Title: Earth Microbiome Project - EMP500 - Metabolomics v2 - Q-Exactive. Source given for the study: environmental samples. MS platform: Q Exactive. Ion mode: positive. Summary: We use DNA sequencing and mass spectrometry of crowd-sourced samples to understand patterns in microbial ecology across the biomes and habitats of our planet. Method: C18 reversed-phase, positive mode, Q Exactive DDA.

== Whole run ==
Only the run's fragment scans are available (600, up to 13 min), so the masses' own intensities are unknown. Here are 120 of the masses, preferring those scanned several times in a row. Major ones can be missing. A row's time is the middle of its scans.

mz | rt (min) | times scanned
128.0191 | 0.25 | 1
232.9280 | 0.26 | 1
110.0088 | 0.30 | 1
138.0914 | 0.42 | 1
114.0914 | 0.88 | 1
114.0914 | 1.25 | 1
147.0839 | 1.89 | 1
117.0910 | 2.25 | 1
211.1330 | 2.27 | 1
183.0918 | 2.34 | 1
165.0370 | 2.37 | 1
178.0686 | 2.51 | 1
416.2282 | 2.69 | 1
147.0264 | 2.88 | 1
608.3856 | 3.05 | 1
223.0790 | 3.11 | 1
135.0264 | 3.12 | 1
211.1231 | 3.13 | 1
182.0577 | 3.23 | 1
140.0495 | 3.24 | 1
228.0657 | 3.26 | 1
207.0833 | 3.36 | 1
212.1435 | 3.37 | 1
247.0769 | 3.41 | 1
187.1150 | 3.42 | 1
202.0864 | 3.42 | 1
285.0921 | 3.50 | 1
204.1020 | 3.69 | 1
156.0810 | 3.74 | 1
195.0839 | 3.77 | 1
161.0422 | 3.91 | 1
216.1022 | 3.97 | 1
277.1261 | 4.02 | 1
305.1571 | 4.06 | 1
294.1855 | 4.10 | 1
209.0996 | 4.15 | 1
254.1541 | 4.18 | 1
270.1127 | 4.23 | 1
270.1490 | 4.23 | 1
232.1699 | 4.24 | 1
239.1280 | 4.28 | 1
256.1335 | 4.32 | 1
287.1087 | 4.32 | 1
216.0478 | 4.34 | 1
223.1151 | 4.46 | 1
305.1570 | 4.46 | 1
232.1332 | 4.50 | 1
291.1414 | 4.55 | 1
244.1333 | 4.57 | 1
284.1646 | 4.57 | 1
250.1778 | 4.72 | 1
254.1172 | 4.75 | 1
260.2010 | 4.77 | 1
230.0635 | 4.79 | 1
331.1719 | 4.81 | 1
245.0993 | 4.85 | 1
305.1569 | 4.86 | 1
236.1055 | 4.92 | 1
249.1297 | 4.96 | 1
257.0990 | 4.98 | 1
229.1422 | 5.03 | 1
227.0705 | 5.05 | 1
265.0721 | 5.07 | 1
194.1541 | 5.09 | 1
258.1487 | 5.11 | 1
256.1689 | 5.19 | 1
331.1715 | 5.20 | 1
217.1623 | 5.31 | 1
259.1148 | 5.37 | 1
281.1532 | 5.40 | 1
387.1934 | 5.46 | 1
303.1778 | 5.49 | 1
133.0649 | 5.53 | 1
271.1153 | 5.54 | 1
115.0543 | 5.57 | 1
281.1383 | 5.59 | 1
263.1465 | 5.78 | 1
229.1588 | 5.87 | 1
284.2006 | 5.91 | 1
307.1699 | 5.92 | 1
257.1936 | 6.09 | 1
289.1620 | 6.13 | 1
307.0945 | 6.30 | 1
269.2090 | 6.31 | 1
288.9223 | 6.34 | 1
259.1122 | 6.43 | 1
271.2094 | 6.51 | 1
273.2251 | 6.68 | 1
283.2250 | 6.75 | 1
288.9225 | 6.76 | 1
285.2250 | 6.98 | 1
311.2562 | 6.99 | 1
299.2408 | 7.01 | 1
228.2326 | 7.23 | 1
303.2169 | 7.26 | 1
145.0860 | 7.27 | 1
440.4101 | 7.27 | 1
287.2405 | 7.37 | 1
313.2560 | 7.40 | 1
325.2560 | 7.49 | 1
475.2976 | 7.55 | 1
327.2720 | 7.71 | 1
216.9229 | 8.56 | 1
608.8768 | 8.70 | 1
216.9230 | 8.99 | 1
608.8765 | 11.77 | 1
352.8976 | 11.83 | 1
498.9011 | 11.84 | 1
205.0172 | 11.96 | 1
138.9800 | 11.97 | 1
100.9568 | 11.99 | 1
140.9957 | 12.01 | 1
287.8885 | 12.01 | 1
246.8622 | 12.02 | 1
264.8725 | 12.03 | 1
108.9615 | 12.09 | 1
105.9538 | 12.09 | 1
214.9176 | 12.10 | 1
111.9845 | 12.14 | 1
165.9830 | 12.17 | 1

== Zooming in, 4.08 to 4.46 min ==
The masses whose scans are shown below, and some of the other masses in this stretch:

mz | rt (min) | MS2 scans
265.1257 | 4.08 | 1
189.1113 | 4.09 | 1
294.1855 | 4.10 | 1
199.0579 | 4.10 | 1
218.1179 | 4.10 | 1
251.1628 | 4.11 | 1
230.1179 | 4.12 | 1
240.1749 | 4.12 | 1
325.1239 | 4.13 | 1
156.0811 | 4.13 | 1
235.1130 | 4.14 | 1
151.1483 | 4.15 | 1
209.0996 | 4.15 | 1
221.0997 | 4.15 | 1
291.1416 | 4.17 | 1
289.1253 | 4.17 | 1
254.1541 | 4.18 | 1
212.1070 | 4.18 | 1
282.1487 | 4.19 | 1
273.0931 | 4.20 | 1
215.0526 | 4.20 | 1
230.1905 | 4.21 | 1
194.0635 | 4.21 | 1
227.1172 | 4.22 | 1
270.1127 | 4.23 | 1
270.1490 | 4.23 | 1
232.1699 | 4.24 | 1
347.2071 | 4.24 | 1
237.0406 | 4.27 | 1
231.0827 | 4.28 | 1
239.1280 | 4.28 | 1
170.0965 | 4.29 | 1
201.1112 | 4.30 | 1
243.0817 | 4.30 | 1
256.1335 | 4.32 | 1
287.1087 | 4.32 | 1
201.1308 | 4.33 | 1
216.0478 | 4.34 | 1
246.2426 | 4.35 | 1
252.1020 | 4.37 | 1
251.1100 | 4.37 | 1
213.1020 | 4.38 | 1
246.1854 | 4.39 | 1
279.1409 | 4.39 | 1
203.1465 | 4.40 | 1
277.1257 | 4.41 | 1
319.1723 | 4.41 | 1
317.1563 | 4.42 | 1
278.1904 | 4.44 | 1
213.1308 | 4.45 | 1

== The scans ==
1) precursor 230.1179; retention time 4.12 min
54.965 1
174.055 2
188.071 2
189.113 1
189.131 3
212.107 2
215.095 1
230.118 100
Ion formula C14H16NO2+; adduct and structure open. Estimated probability 0.96.
Peak formulas, by exact mass:
- 230.118: C14H16NO2+ (precursor)
- 215.095: C13H13NO2+•
- 212.107: C14H14NO+ (H2O lost)
- 188.071: C11H10NO2+ (C3H6 lost)
- 174.055: C10H8NO2+ (C4H8 lost)
Structure candidates for C14H15NO2 [M+H]+, most likely first:
- 2,3,3-trimethyl-2,5-dihydrofuro[3,2-c]quinolin-4-one, CC1Oc2c(c(O)nc3ccccc23)C1(C)C: 0.20
- 2,3,3-trimethyl-2,9-dihydrofuro[2,3-b]quinolin-4-one, CC1Oc2nc3ccccc3c(O)c2C1(C)C: 0.06
- 6-butyl-2-oxo-1H-quinoline-3-carbaldehyde, CCCCc1ccc2[nH]c(=O)c(C=O)cc2c1: 0.05
- other: 0.69

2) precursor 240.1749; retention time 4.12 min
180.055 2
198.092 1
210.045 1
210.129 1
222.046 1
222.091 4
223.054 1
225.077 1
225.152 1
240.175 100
Tentative composition C17H22N+. A better scan would help confirm this.

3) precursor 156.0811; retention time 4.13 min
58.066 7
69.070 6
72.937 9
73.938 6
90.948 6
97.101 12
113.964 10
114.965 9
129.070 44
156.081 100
Tentative composition C11H10N+.

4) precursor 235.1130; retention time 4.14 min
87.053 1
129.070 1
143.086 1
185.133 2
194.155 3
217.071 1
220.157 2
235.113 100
Ion formula C12H20NaOS+; adduct and structure open. Another ion of the same compound would help confirm this.

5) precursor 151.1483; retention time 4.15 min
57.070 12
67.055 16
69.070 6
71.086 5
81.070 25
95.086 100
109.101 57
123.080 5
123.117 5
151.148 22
Ion formula C11H19+; adduct and structure open. Estimated probability 1.00.
Peak formulas, by exact mass:
- 151.148: C11H19+ (precursor)
- 123.117: C9H15+ (C2H4 lost)
- 109.101: C8H13+ (C3H6 lost)
- 95.086: C7H11+ (C4H8 lost)
- 81.070: C6H9+ (C5H10 lost)
- 71.086: C5H11+ (C6H8 lost)
- 69.070: C5H9+ (C6H10 lost)
- 67.055: C5H7+ (C6H12 lost)
- 57.070: C4H9+ (C7H10 lost)

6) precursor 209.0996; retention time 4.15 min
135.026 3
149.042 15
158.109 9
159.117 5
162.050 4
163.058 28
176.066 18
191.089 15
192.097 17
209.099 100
Ion formula C12H17OS+; adduct and structure open. Estimated probability 0.99.
Peak formulas, by exact mass:
- 209.099: C12H17OS+ (precursor)
- 192.097: C12H16S+•
- 191.089: C12H15S+ (H2O lost)
- 176.066: C11H12S+•
- 163.058: C10H11S+ (C2H6O lost)
- 162.050: C10H10S+•
- 159.117: C12H15+ (H2OS lost)
- 158.109: C12H14+•
- 149.042: C9H9S+ (C3H8O lost)
- 135.026: C8H7S+ (C4H10O lost)

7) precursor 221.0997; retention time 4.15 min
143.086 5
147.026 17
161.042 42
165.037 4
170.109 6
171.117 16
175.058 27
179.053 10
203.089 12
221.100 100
Ion formula C13H17OS+; adduct and structure open. Estimated probability 1.00.
Peak formulas, by exact mass:
- 221.100: C13H17OS+ (precursor)
- 203.089: C13H15S+ (H2O lost)
- 179.053: C10H11OS+ (C3H6 lost)
- 175.058: C11H11S+ (C2H6O lost)
- 171.117: C13H15+ (H2OS lost)
- 170.109: C13H14+•
- 165.037: C9H9OS+ (C4H8 lost)
- 161.042: C10H9S+ (C3H8O lost)
- 147.026: C9H7S+ (C4H10O lost)
- 143.086: C11H11+ (C2H6OS lost)

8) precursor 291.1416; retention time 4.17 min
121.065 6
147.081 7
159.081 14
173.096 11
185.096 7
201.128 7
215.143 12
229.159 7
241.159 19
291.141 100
Level 4: C17H23O2S+.
Peak formulas, by exact mass:
- 291.141: C17H23O2S+ (precursor)
- 241.159: C17H21O+ (H2OS lost)
- 229.159: C16H21O+ (CH2OS lost)
- 215.143: C15H19O+ (C2H4OS lost)
- 201.128: C14H17O+ (C3H6OS lost)
- 185.096: C13H13O+
- 173.096: C12H13O+
- 159.081: C11H11O+
- 147.081: C10H11O+
- 121.065: C8H9O+

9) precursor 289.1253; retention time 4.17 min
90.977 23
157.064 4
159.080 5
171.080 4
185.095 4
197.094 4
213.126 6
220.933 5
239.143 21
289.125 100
No confident formula. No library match.

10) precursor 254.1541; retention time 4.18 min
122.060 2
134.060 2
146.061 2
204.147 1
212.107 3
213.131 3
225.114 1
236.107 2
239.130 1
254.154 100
Tentative composition C17H20NO+. Estimated probability 0.78.
Peak formulas, by exact mass:
- 254.154: C17H20NO+ (precursor)
- 239.130: C16H17NO+•
- 212.107: C14H14NO+ (C3H6 lost)
- 146.061: C9H8NO+
- 134.060: C8H8NO+
- 122.060: C7H8NO+

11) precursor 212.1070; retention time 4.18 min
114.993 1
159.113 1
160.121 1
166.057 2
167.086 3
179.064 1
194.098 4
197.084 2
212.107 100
Tentative composition C14H14NO+.

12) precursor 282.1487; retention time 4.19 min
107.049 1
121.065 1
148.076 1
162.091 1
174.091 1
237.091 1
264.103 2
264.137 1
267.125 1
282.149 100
Tentative composition C18H20NO2+. A better scan would help confirm this. Estimated probability 0.88.
Peak formulas, by exact mass:
- 282.149: C18H20NO2+ (precursor)
- 237.091: C16H13O2+ (C2H7N lost)
- 174.091: C11H12NO+
- 162.091: C10H12NO+
- 148.076: C9H10NO+
- 121.065: C8H9O+
- 107.049: C7H7O+

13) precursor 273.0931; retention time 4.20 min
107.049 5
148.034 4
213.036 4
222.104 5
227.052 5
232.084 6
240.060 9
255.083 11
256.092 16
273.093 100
Losses from the precursor: H2O to 255.083, C2H6O to 227.052. By mass alone: 107.049 C7H7O+. No confident formula. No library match.

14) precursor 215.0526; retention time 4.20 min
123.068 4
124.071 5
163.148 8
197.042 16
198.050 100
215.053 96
Ion formula C13H11OS+; adduct and structure open. Estimated probability 0.96.
Peak formulas, by exact mass:
- 215.053: C13H11OS+ (precursor)
- 198.050: C13H10S+•
- 197.042: C13H9S+ (H2O lost)
Structure candidates for C13H10OS [M+H]+, most likely first:
- 9H-thioxanthene 10-oxide, O=S1c2ccccc2Cc2ccccc21: 0.18
- 1-methyldibenzothiophene 5-oxide, Cc1cccc2c1-c1ccccc1S2=O: 0.09
- 2-methyldibenzothiophene 5-oxide, Cc1ccc2c(c1)-c1ccccc1S2=O: 0.08
- other: 0.65

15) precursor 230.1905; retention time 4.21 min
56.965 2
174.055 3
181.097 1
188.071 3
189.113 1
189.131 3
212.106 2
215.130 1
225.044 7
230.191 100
Tentative composition C16H24N+. Another ion of the same compound would help confirm this.

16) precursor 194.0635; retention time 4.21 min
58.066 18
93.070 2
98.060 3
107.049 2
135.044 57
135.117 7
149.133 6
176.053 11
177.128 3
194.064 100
Losses from the precursor: H2O to 176.053. No confident formula. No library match.

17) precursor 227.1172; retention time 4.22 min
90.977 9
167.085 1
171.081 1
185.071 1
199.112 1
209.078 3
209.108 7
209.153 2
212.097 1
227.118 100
Losses from the precursor: H2O to 209.108, C3H6 to 185.071. No confident formula. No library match.

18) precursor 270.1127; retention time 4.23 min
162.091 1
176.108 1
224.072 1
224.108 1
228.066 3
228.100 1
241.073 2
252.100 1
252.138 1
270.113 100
Ion formula C16H16NO3+; adduct and structure open. Estimated probability 0.99.
Peak formulas, by exact mass:
- 270.113: C16H16NO3+ (precursor)
- 241.073: C14H11NO3+•
- 228.066: C13H10NO3+ (C3H6 lost)
- 224.108: C15H14NO+ (CH2O2 lost)
- 224.072: C14H10NO2+ (C2H6O lost)
- 162.091: C10H12NO+

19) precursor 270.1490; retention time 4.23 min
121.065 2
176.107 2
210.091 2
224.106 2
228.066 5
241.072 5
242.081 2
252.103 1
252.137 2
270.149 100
Tentative composition C17H20NO2+.

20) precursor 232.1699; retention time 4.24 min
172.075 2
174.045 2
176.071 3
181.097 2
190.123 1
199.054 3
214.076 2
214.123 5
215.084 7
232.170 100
Tentative composition C15H22NO+. Another ion of the same compound would help confirm this.

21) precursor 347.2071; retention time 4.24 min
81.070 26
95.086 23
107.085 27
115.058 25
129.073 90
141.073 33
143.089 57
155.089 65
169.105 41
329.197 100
Losses from the precursor: H2O to 329.197. By mass alone: 107.085 C8H11+, 95.086 C7H11+, 81.070 C6H9+. No confident formula. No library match.

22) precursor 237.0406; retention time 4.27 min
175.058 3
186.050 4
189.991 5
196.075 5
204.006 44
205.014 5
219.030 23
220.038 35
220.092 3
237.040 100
Losses from the precursor: H2O to 219.030, CH4O to 205.014. Formula candidates: C12H13OS2+ 0.69. If right, neutral C12H12OS2, [M+H]+. Under C12H13OS2+: fragments: 219.030 C12H11S2+, 205.014 C11H9S2+, 175.058 C11H11S+. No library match.

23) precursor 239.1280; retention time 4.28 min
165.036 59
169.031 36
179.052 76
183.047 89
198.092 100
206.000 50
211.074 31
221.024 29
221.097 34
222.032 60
Ion formula C13H19O4+; adduct and structure open. A better scan would help confirm this.

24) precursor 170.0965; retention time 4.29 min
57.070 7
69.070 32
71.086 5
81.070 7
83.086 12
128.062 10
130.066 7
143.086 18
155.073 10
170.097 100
Ion formula C12H12N+; adduct and structure open.

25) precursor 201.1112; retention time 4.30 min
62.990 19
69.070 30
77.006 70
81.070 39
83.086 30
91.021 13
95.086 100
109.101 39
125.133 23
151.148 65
By mass alone: 125.133 C9H17+, 109.101 C8H13+, 95.086 C7H11+, 83.086 C6H11+, 81.070 C6H9+, 69.070 C5H9+. No confident formula. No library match.

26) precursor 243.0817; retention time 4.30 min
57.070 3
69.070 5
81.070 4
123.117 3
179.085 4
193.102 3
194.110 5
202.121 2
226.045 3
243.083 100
Ion formula C13H16NaOS+; adduct and structure open. Another ion of the same compound would help confirm this.

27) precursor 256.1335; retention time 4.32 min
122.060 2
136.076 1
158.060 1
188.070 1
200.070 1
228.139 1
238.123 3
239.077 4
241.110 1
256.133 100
Ion formula C16H18NO2+; adduct and structure open. Estimated probability 0.98.
Peak formulas, by exact mass:
- 256.133: C16H18NO2+ (precursor)
- 241.110: C15H15NO2+•
- 238.123: C16H16NO+ (H2O lost)
- 228.139: C15H18NO+ (CO lost)
- 200.070: C12H10NO2+ (C4H8 lost)
- 188.070: C11H10NO2+ (C5H8 lost)
- 158.060: C10H8NO+ (C6H10O lost)
- 136.076: C8H10NO+
- 122.060: C7H8NO+
Structure candidates for C16H17NO2 [M+H]+, most likely first:
- 3-acetonylidene-7-prenylindolin-2-one, CC(=O)C=C1C(=O)Nc2c(CC=C(C)C)cccc21: 0.31
- CC1=CC(=Nc2cc(C)c(O)c(C)c2)C=C(C)C1=O: 0.05
- CCc1cc2c3c(c1)C(C)=CC(C)(C)N3C(=O)C2=O: 0.04
- other: 0.60

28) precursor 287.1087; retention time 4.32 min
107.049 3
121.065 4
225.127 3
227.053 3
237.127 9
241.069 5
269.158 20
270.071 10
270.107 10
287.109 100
By mass alone: 121.065 C8H9O+, 107.049 C7H7O+. No confident formula. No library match.

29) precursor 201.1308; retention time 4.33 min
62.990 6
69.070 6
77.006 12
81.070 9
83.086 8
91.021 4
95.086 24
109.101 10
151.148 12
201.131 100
Ion formula C11H21OS+; adduct and structure open. Estimated probability 0.95.
Peak formulas, by exact mass:
- 201.131: C11H21OS+ (precursor)
- 151.148: C11H19+ (H2OS lost)
- 109.101: C8H13+ (C3H8OS lost)
- 95.086: C7H11+
- 91.021: C3H7OS+
- 83.086: C6H11+
- 81.070: C6H9+
- 77.006: C2H5OS+
- 69.070: C5H9+
- 62.990: CH3OS+

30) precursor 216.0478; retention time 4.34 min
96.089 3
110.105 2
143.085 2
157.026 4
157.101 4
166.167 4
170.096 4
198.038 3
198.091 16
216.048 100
Losses from the precursor: H2O to 198.038. No confident formula. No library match.

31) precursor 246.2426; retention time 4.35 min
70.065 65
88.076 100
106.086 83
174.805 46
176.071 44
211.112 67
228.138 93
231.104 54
Tentative composition C14H32NO2+.

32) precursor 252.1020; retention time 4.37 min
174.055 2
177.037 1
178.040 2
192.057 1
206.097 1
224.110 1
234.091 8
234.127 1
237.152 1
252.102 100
Ion C16H14NO2+, likely [M+H]+ of C16H13NO2; structure open. Estimated probability 0.78.
Peak formulas, by exact mass:
- 252.102: C16H14NO2+ (precursor)
- 234.091: C16H12NO+ (H2O lost)
- 206.097: C15H12N+ (CH2O2 lost)
- 192.057: C14H8O+•
- 174.055: C10H8NO2+ (C6H6 lost)
Structure candidates for C16H13NO2 [M+H]+, most likely first:
- 2-acetyl-1-amino-10H-anthracen-9-one, CC(=O)c1ccc2c(c1N)C(=O)c1ccccc1C2: 0.12
- 3-(2-hydroxyphenyl)-4-methyl-1H-quinolin-2-one, Cc1c(-c2ccccc2O)c(=O)[nH]c2ccccc12: 0.05
- 4-hydroxy-7-methyl-3-phenyl-1H-quinolin-2-one, Cc1ccc2c(O)c(-c3ccccc3)c(=O)[nH]c2c1: 0.04
- other: 0.79

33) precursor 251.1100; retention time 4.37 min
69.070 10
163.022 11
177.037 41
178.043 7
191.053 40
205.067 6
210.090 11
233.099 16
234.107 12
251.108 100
Losses from the precursor: H2O to 233.099, C2H6O to 205.067. By mass alone: 69.070 C5H9+. Formula candidates: C14H19O2S+ 0.27. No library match.

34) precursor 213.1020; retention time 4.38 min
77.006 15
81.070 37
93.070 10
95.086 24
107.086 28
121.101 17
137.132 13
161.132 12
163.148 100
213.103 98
By mass alone: 137.132 C10H17+, 121.101 C9H13+, 107.086 C8H11+, 95.086 C7H11+, 93.070 C7H9+, 81.070 C6H9+. No confident formula. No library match.

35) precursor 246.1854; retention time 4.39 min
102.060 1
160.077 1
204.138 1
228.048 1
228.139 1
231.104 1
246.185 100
Tentative composition C16H24NO+.

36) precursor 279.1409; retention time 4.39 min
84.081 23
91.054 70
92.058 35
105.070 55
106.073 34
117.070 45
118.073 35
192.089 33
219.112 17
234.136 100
By mass alone: 117.070 C9H9+, 105.070 C8H9+, 91.054 C7H7+. Often a marker: 91.054 (benzyl or tropylium); isomers are possible. No confident formula. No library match.

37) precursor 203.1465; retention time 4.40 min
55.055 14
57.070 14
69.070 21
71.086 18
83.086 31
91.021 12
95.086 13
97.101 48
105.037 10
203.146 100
Ion C11H23OS+, likely [M+H]+ of C11H22OS; structure open. Estimated probability 0.75.
Peak formulas, by exact mass:
- 203.146: C11H23OS+ (precursor)
- 105.037: C4H9OS+ (C7H14 lost)
- 97.101: C7H13+
- 95.086: C7H11+
- 91.021: C3H7OS+
- 83.086: C6H11+
- 71.086: C5H11+
- 69.070: C5H9+
- 57.070: C4H9+
- 55.055: C4H7+

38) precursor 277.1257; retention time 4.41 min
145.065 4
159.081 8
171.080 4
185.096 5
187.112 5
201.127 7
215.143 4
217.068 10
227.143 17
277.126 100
Tentative composition C16H21O2S+. Estimated probability 0.52.
Peak formulas, by exact mass:
- 277.126: C16H21O2S+ (precursor)
- 227.143: C16H19O+ (H2OS lost)
- 217.068: C13H13OS+ (C3H8O lost)
- 215.143: C15H19O+ (CH2OS lost)
- 201.127: C14H17O+ (C2H4OS lost)
- 187.112: C13H15O+ (C3H6OS lost)
- 185.096: C13H13O+ (C3H8OS lost)
- 171.080: C12H11O+
- 159.081: C11H11O+
- 145.065: C10H9O+

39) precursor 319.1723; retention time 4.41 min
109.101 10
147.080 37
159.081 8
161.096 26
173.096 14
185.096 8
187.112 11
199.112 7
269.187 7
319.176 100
By mass alone: 173.096 C12H13O+, 109.101 C8H13+. No confident formula. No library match.

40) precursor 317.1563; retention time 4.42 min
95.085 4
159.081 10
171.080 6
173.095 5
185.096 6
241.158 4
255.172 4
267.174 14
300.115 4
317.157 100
Likely calcium adduct ion: CaC15H30O2Cl+. Estimated probability 0.53.

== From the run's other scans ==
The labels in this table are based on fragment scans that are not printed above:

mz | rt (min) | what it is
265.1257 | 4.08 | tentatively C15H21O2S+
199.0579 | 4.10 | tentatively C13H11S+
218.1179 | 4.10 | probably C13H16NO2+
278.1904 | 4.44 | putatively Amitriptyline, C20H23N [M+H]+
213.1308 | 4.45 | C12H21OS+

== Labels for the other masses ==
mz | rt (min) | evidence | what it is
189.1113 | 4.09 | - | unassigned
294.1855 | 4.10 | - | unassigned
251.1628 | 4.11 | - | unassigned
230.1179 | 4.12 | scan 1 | C14H16NO2+
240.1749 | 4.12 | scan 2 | tentatively C17H22N+
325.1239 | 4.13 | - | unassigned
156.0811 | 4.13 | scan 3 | tentatively C11H10N+
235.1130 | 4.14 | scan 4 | probably C12H20NaOS+
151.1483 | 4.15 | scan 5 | C11H19+
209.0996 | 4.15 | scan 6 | C12H17OS+
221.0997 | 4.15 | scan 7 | C13H17OS+
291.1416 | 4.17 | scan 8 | C17H23O2S+
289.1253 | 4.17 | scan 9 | unassigned
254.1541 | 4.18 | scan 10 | tentatively C17H20NO+
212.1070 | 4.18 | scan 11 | tentatively C14H14NO+
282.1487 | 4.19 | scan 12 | tentatively C18H20NO2+
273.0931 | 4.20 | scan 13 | unassigned
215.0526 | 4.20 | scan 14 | C13H11OS+
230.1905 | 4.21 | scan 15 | tentatively C16H24N+
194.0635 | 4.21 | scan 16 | unassigned
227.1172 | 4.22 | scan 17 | unassigned
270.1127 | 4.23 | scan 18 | C16H16NO3+
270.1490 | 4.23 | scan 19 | tentatively C17H20NO2+
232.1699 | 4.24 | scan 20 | tentatively C15H22NO+
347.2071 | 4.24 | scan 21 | unassigned
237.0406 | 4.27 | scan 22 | unassigned
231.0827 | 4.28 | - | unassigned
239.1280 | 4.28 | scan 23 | probably C13H19O4+
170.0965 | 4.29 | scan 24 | probably C12H12N+
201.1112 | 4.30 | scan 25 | unassigned
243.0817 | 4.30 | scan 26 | probably C13H16NaOS+
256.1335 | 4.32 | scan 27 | C16H18NO2+
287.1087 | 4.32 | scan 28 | unassigned
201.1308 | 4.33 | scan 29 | C11H21OS+
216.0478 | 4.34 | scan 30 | unassigned
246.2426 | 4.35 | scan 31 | tentatively C14H32NO2+
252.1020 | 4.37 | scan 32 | probably C16H13NO2 [M+H]+
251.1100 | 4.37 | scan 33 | unassigned
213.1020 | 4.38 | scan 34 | unassigned
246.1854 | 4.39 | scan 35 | tentatively C16H24NO+
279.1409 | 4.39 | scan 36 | unassigned
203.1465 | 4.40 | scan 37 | probably C11H22OS [M+H]+
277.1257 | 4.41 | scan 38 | tentatively C16H21O2S+
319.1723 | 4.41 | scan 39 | unassigned
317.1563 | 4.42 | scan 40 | probably a calcium adduct ion